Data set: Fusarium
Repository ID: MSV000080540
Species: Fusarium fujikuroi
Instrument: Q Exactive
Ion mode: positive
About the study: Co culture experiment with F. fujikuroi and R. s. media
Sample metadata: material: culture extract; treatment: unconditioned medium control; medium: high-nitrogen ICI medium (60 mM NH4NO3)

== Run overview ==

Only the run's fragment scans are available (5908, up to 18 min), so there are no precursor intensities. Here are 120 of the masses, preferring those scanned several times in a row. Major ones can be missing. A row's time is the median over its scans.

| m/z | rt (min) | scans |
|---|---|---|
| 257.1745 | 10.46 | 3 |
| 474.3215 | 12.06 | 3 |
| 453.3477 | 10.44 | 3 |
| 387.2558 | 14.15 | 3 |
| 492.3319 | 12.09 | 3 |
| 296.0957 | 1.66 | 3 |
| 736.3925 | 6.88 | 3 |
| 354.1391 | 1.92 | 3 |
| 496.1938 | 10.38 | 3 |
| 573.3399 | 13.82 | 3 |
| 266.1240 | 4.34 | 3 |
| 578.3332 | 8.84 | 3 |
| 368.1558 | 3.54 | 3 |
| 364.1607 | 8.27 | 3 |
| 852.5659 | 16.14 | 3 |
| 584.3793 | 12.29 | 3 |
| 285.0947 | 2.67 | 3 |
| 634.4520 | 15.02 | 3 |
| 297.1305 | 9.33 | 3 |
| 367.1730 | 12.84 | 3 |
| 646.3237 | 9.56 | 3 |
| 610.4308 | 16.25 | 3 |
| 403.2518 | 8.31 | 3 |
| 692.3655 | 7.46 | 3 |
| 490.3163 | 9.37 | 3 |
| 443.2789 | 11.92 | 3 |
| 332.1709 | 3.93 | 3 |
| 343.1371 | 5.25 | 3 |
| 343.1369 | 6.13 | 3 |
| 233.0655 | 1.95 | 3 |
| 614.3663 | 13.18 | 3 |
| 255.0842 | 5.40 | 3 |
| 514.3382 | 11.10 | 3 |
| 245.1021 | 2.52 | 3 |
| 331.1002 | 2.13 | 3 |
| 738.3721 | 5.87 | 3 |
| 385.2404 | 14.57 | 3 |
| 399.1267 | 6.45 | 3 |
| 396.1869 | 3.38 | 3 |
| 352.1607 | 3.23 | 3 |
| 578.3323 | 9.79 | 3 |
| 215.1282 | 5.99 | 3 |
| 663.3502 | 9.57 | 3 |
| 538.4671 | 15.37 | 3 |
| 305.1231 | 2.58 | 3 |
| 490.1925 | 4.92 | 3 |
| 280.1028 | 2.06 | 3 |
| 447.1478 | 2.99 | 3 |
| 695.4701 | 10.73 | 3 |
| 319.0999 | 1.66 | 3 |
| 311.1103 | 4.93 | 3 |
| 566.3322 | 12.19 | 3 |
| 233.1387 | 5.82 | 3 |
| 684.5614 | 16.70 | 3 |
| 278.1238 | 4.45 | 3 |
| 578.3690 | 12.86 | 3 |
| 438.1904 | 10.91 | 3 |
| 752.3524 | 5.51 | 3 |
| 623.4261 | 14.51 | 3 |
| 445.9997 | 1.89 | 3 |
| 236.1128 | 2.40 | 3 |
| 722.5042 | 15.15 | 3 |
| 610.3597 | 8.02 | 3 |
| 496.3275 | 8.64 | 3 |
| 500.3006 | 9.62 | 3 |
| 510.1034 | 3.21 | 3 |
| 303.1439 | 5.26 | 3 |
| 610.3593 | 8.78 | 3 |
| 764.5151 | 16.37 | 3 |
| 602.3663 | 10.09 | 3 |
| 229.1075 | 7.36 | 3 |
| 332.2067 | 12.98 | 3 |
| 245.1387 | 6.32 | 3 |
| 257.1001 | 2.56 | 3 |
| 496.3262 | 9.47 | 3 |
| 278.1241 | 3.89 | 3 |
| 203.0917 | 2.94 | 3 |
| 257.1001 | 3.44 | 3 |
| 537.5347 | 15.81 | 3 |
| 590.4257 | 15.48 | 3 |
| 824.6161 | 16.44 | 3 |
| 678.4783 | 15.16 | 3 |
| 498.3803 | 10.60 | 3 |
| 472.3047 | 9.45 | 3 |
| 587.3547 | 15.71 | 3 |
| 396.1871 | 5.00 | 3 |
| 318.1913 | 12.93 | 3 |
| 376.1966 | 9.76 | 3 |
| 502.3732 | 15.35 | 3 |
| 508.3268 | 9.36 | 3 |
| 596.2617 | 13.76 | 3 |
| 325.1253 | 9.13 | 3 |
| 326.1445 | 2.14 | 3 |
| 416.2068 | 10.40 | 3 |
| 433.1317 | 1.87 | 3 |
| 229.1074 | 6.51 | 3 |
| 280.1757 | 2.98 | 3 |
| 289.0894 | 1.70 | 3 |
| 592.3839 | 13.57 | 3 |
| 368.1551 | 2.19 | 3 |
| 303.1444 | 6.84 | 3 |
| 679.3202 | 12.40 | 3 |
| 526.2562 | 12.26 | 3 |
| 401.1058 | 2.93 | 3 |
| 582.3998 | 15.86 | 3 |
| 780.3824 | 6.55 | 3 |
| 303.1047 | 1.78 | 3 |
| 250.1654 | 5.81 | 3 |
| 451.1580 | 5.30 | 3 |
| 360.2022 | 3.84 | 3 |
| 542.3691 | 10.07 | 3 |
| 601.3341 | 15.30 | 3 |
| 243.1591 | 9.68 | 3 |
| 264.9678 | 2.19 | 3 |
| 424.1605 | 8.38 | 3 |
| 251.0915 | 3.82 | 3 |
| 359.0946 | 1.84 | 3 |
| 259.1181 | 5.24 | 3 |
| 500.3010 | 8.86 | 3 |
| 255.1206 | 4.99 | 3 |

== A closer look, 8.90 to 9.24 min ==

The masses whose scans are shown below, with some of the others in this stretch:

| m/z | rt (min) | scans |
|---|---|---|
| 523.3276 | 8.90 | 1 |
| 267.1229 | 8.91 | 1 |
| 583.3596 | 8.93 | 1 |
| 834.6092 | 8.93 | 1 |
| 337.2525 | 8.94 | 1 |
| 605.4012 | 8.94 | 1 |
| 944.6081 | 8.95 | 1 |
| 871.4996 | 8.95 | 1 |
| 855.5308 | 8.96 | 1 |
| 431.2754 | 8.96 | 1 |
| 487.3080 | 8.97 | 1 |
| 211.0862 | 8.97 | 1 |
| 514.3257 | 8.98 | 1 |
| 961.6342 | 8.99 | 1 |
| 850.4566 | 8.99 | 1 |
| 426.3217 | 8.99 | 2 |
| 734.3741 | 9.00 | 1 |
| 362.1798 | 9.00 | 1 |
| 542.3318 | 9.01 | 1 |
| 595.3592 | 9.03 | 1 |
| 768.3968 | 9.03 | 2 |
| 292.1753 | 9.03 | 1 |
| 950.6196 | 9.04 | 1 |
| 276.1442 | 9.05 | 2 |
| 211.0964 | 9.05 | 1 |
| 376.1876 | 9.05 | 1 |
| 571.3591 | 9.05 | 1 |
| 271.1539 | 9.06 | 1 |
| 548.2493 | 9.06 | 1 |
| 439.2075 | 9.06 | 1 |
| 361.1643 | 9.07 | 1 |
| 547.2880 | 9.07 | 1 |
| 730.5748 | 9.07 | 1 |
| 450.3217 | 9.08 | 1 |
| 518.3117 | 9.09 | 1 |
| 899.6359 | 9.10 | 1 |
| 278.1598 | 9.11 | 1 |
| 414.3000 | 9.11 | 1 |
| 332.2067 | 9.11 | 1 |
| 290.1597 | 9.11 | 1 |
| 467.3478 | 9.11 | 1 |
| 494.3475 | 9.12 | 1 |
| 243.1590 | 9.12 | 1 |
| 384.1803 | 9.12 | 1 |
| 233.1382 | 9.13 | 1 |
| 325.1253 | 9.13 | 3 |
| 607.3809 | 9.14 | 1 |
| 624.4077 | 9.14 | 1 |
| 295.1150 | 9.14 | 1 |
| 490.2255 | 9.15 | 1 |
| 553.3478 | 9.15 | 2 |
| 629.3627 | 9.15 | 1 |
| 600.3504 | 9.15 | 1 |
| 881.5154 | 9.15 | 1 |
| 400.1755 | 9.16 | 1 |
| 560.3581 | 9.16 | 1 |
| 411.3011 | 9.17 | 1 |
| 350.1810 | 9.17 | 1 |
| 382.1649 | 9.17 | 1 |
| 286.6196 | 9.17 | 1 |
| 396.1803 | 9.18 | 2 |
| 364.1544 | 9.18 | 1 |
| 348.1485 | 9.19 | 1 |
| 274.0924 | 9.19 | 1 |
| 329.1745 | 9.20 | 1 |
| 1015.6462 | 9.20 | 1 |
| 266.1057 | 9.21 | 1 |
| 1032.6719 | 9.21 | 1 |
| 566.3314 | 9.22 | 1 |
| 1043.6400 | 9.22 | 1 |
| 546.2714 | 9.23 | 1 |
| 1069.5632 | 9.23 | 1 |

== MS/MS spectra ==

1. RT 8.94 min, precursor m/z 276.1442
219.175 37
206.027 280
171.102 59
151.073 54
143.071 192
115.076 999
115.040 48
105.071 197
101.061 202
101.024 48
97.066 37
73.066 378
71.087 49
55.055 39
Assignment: Precursor loses C8H13NO5 to 73.066. C12H22NO6+; most likely C12H18O6 as [M+NH4]+. No structure assigned. A better scan would help confirm this.

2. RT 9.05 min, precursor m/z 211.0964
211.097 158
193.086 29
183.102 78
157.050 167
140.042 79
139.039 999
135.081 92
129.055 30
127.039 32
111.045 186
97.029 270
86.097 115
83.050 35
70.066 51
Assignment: Level 4: C11H14O4 | [M+H]+.

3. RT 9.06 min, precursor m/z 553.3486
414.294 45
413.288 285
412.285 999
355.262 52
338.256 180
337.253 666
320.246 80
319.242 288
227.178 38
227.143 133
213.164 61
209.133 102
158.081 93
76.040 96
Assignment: Assigned product ions: 412.285 C26H38NO3+, 227.143 C16H19O+, 213.164 C16H21+, 209.133 C16H17+, 158.081 C7H12NO3+, 76.040 C2H6NO2+. Tentative composition C29H49N2O8+.

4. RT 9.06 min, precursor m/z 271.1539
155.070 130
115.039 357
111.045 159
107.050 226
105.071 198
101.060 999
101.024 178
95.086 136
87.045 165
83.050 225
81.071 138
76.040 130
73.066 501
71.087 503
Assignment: Assigned ions: 115.039 C5H7O3+, 107.050 C7H7O+, 101.060 C5H9O2+, 83.050 C5H7O+, 73.066 C4H9O+, 71.087 C5H11+. Tentative composition C14H23O5+.

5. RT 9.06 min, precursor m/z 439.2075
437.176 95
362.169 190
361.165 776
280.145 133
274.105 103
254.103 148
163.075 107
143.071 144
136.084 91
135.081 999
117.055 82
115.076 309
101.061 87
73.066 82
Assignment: Fragments with one fitting formula: 117.055 C5H9O3+, 115.076 C6H11O2+, 101.061 C5H9O2+, 73.066 C4H9O+. Candidate ion formulas, none certain: C21H31N2O8+ 0.30.

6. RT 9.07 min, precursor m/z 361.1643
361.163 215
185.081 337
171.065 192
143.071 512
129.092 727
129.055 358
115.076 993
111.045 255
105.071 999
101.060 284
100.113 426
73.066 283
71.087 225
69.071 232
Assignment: C20H25O6+; most likely C20H24O6 as [M+H]+. No structure assigned.

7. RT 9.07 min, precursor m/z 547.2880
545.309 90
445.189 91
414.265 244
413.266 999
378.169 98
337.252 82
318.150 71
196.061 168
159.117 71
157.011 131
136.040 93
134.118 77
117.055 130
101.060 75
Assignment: Peaks explained: 413.266 C24H38NaO4+, 157.011 C4H6NaO5+, 117.055 C5H9O3+, 101.060 C5H9O2+. C28H44NaO9+; most likely C28H44O9 as [M+Na]+. No structure assigned. Class: Steroids and steroid derivatives.
Structure candidates for C28H44O9 [M+Na]+, most likely first:
CC(=O)OCOC(=O)OC1CCC2(C)C(C1)CC(O)C1C2CC(O)C2(C)C(C(C)CCC(=O)O)CCC12: 0.08
CC(CCC(=O)OC(CC(=O)O)C(=O)O)C1CCC2C3C(O)CC4CC(O)CCC4(C)C3CC(O)C12C (in silico): 0.03
other: 0.89

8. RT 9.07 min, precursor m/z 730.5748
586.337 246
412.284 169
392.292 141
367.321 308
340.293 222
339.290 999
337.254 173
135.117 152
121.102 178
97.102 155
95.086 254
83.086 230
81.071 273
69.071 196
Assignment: The ion is C41H81NO7P+. Class: Glycerophospholipids.

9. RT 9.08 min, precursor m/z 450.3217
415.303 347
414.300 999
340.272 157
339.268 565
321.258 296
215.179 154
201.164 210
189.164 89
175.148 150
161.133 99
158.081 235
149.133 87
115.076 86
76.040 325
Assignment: The ion is C26H44NO5+. Class: Steroids and steroid derivatives. May be an in-source fragment.

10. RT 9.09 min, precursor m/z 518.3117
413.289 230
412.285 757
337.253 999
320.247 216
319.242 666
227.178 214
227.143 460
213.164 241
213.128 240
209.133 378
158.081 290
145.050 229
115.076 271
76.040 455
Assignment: Candidate ion formulas, none certain: C29H44NO7+ 0.61. Assuming C29H44NO7+: peaks explained: 412.285 C26H38NO3+, 337.253 C24H33O+, 319.242 C24H31+, 227.143 C16H19O+, 209.133 C16H17+, 76.040 C2H6NO2+.

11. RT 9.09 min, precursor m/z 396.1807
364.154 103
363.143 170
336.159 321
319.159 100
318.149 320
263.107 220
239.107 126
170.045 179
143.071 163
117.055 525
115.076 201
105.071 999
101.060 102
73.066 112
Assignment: C23H26NO5+; most likely C23H25NO5 as [M+H]+. No structure assigned. A better scan would help confirm this.

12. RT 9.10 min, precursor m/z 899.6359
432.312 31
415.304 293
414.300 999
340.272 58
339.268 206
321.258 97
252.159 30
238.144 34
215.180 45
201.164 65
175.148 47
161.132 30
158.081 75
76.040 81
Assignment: The ion is C52H87N2O10+. Class: Steroids and steroid derivatives.

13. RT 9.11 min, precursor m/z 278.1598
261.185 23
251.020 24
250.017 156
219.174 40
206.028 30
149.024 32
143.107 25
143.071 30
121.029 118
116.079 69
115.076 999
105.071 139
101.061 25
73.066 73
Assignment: Fragments with one fitting formula: 105.071 C8H9+, 73.066 C4H9O+. Candidate ion formulas, none certain: C12H24NO6+ 0.32.

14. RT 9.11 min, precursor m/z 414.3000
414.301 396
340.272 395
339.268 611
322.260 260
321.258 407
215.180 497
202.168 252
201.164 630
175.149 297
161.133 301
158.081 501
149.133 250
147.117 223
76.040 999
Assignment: Fragments: 201.164 C15H21+, 76.040 C2H6NO2+. The ion is C26H40NO3+. Class: Steroids and steroid derivatives. May be an in-source fragment.

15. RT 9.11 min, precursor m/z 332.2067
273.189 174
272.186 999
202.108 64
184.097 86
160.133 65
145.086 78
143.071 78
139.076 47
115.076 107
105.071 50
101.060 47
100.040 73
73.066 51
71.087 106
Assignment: Precursor loses C2H4O2 to 272.186. C16H30NO6+; most likely C16H29NO6 as [M+H]+. No structure assigned.

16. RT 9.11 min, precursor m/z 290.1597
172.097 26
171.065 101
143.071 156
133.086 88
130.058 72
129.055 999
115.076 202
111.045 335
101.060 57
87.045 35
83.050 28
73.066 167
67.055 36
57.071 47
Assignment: Fragments: 171.065 C8H11O4+, 133.086 C6H13O3+, 129.055 C6H9O3+, 115.076 C6H11O2+, 111.045 C6H7O2+, 73.066 C4H9O+. C13H24NO6+; most likely C13H20O6 as [M+NH4]+. No structure assigned.

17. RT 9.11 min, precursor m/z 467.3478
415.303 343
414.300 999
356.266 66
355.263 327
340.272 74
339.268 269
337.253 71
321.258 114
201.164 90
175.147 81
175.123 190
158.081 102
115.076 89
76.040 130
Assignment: [M+NH4]+ of C26H43NO5; probably Glycoursodeoxycholic acid, CC(CCC(=O)NCC(=O)O)C1CCC2C3C(O)CC4CC(O)CCC4(C)C3CCC12C or a near isomer. Class: Steroids and steroid derivatives.

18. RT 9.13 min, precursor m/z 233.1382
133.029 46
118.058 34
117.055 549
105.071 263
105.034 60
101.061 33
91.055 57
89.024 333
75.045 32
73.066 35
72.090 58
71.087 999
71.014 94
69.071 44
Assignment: C11H21O5+; most likely C11H20O5 as [M+H]+. No structure assigned.

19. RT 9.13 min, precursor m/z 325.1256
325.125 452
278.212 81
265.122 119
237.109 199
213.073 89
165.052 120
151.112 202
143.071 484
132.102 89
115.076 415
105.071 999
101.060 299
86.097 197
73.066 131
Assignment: Fragments with one fitting formula: 105.071 C8H9+, 101.060 C5H9O2+, 86.097 C5H12N+, 73.066 C4H9O+.

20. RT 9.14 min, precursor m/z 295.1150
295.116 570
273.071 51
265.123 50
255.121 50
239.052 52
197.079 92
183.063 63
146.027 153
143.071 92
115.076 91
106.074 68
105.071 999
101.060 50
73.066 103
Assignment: C13H20NaO6+; most likely C13H20O6 as [M+Na]+. No structure assigned.

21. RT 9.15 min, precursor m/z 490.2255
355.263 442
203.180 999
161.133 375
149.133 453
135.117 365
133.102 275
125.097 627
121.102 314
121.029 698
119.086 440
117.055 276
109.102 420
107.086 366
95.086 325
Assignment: Candidate ion formulas, none certain: C26H36NO6S+ 0.68. Assuming C26H36NO6S+: fragment formulas: 203.180 C15H23+, 125.097 C8H13O+, 121.029 C7H5O2+.

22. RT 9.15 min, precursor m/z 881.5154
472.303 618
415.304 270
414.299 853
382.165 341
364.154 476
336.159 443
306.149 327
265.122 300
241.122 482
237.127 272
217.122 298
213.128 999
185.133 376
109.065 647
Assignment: Fragments with one fitting formula: 109.065 C7H9O+.

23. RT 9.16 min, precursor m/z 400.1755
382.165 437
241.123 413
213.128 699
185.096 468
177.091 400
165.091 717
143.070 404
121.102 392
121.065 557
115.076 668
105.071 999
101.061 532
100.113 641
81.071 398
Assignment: C22H26NO6+; most likely C22H25NO6 as [M+H]+. No structure assigned.

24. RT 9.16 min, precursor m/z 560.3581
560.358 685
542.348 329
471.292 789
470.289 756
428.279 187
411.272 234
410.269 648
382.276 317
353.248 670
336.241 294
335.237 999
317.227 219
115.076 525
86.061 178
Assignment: Fragment formulas: 471.292 C32H39O3+, 470.289 C28H40NO5+, 410.269 C26H36NO3+, 353.248 C24H33O2+, 335.237 C24H31O+, 115.076 C6H11O2+. Tentative composition C32H50NO7+.

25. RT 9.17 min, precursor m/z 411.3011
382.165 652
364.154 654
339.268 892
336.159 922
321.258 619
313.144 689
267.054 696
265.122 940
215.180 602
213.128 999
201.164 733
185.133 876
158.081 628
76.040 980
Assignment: Fragments with one fitting formula: 76.040 C2H6NO2+. Candidate ion formulas, none certain: C26H39N2O2+ 0.19.

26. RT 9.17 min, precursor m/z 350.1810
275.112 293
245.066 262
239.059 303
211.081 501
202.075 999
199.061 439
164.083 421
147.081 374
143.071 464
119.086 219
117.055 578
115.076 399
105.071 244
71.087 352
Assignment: Tentative composition C15H28NO8+. This spectrum alone may not be enough to confirm it.

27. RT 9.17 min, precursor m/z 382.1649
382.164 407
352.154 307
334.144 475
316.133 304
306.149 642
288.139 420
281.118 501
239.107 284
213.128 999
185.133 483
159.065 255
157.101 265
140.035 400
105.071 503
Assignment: Appears at about the same time as scan 23, and the two masses fit one molecule, C22H25NO6, as [M+H]+ there and [M+H-H2O]+ here. The ion is then C22H24NO5+.

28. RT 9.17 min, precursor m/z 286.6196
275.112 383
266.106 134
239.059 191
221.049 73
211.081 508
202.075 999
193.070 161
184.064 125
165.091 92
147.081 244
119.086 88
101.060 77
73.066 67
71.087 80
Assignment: Fragments with one fitting formula: 73.066 C4H9O+, 71.087 C5H11+.

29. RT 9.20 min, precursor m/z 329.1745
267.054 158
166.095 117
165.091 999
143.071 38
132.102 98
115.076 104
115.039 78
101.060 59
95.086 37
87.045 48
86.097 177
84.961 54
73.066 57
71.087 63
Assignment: Possibly a dimer of the ion at 165.091. Fragments with one fitting formula: 132.102 C6H14NO2+, 115.076 C6H11O2+, 115.039 C5H7O3+, 86.097 C5H12N+, 71.087 C5H11+.

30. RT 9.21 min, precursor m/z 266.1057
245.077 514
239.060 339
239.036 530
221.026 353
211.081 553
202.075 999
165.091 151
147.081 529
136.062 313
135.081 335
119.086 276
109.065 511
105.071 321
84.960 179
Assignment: Fragments with one fitting formula: 119.086 C9H11+, 109.065 C7H9O+, 105.071 C8H9+.

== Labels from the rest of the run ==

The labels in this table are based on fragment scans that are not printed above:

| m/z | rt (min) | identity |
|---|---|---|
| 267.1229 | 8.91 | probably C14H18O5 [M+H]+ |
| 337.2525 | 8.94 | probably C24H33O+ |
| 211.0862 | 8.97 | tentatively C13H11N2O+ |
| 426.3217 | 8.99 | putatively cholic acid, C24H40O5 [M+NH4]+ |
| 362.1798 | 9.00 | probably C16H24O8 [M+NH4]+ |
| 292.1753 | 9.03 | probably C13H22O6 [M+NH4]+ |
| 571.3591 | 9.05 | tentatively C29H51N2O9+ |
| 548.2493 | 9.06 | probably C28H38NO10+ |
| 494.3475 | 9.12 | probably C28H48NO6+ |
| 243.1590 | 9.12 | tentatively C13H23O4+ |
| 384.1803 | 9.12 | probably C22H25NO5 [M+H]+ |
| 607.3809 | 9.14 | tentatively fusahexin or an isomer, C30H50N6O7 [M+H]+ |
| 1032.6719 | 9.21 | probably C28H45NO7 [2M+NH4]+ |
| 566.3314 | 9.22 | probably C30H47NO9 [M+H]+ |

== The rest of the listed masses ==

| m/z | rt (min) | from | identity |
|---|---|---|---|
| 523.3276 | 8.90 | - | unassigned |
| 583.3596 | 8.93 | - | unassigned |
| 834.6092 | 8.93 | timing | probably [2M+NH4]+ of the molecule that gives 426.3217 (putatively cholic acid) |
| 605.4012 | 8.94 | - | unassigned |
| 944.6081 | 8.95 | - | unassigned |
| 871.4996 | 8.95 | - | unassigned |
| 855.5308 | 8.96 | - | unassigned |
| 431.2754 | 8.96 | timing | probably [M+Na]+ of the molecule that gives 426.3217 (putatively cholic acid) |
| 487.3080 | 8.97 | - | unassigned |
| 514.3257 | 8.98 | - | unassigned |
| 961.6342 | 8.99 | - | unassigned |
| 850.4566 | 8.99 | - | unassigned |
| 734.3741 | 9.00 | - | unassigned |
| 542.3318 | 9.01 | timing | probably [M+NH4]+ of the molecule that gives 547.2880 (C28H44O9) |
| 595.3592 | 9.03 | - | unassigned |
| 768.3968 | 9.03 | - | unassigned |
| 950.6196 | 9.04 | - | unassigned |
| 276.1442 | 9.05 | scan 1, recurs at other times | probably C12H18O6 [M+NH4]+ (perhaps background, or a peak's tail) |
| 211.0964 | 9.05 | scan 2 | probably C11H14O4 [M+H]+ |
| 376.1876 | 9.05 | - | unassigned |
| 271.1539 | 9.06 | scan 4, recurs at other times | tentatively C14H23O5+ (perhaps background, or a peak's tail) |
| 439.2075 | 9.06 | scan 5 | unassigned |
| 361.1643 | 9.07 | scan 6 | probably C20H24O6 [M+H]+ |
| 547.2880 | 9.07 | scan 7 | probably C28H44O9 [M+Na]+ |
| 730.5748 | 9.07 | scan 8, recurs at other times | C41H81NO7P+ (perhaps background, or a peak's tail) |
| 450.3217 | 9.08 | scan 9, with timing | probably [M+H]+ of the molecule that gives 467.3478 (likely Glycoursodeoxycholic acid or an isomer) |
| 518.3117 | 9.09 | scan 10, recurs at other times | unassigned (perhaps background, or a peak's tail) |
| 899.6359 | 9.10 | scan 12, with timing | probably [2M+H]+ of the molecule that gives 467.3478 (likely Glycoursodeoxycholic acid or an isomer) |
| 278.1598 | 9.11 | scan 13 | unassigned |
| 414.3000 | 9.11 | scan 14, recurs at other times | C26H40NO3+ (perhaps background, or a peak's tail) |
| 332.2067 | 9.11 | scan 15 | probably C16H29NO6 [M+H]+ |
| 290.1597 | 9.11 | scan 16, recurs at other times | probably C13H20O6 [M+NH4]+ (perhaps background, or a peak's tail) |
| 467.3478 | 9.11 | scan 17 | likely Glycoursodeoxycholic acid or an isomer, C26H43NO5 [M+NH4]+ |
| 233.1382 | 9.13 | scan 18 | probably C11H20O5 [M+H]+ |
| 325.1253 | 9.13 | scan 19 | unassigned |
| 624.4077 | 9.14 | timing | probably [M+NH4]+ of the molecule that gives 607.3809 (tentatively fusahexin or an isomer) |
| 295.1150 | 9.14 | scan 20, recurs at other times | probably C13H20O6 [M+Na]+ (perhaps background, or a peak's tail) |
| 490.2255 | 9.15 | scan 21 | unassigned |
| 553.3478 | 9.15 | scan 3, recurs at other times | tentatively C29H49N2O8+ (perhaps background, or a peak's tail) |
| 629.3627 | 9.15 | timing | probably [M+Na]+ of the molecule that gives 607.3809 (tentatively fusahexin or an isomer) |
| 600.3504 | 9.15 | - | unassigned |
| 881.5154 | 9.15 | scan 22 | unassigned |
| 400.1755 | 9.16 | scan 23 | probably C22H25NO6 [M+H]+ |
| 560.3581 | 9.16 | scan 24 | tentatively C32H50NO7+ |
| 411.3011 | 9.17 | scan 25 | unassigned |
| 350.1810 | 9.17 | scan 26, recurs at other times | tentatively C15H28NO8+ (perhaps background, or a peak's tail) |
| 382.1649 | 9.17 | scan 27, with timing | probably [M+H-H2O]+ of the molecule that gives 400.1755 (C22H25NO6) |
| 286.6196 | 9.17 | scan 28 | unassigned |
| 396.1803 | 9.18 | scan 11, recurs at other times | probably C23H25NO5 [M+H]+ (perhaps background, or a peak's tail) |
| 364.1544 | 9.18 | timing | probably [M+H-2H2O]+ of the molecule that gives 400.1755 (C22H25NO6) |
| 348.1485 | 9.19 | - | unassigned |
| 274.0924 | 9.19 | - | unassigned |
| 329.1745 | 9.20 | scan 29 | unassigned |
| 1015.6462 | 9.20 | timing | probably [2M+H]+ of the molecule that gives 1032.6719 (C28H45NO7) |
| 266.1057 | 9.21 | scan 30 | unassigned |
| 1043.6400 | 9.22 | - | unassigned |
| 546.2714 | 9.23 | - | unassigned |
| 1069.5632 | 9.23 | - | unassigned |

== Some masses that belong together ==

- At 8.99 min, 3 masses probably come from one molecule, putatively cholic acid (C24H40O5): 426.3217 [M+NH4]+, 431.2754 [M+Na]+ and 834.6092 [2M+NH4]+.
- At 9.07 min, 2 masses probably come from one molecule, C28H44O9: 547.2880 [M+Na]+ and 542.3318 [M+NH4]+.
- At 9.11 min, 3 masses probably come from one molecule, likely Glycoursodeoxycholic acid or an isomer (C26H43NO5): 467.3478 [M+NH4]+, 450.3217 [M+H]+ and 899.6359 [2M+H]+.
- At 9.14 min, 3 masses probably come from one molecule, tentatively fusahexin or an isomer (C30H50N6O7): 607.3809 [M+H]+, 629.3627 [M+Na]+ and 624.4077 [M+NH4]+.
- At 9.16 min, 3 masses probably come from one molecule, C22H25NO6: 400.1755 [M+H]+, 382.1649 [M+H-H2O]+ and 364.1544 [M+H-2H2O]+.
- At 9.21 min, 2 masses probably come from one molecule, C28H45NO7: 1032.6719 [2M+NH4]+ and 1015.6462 [2M+H]+.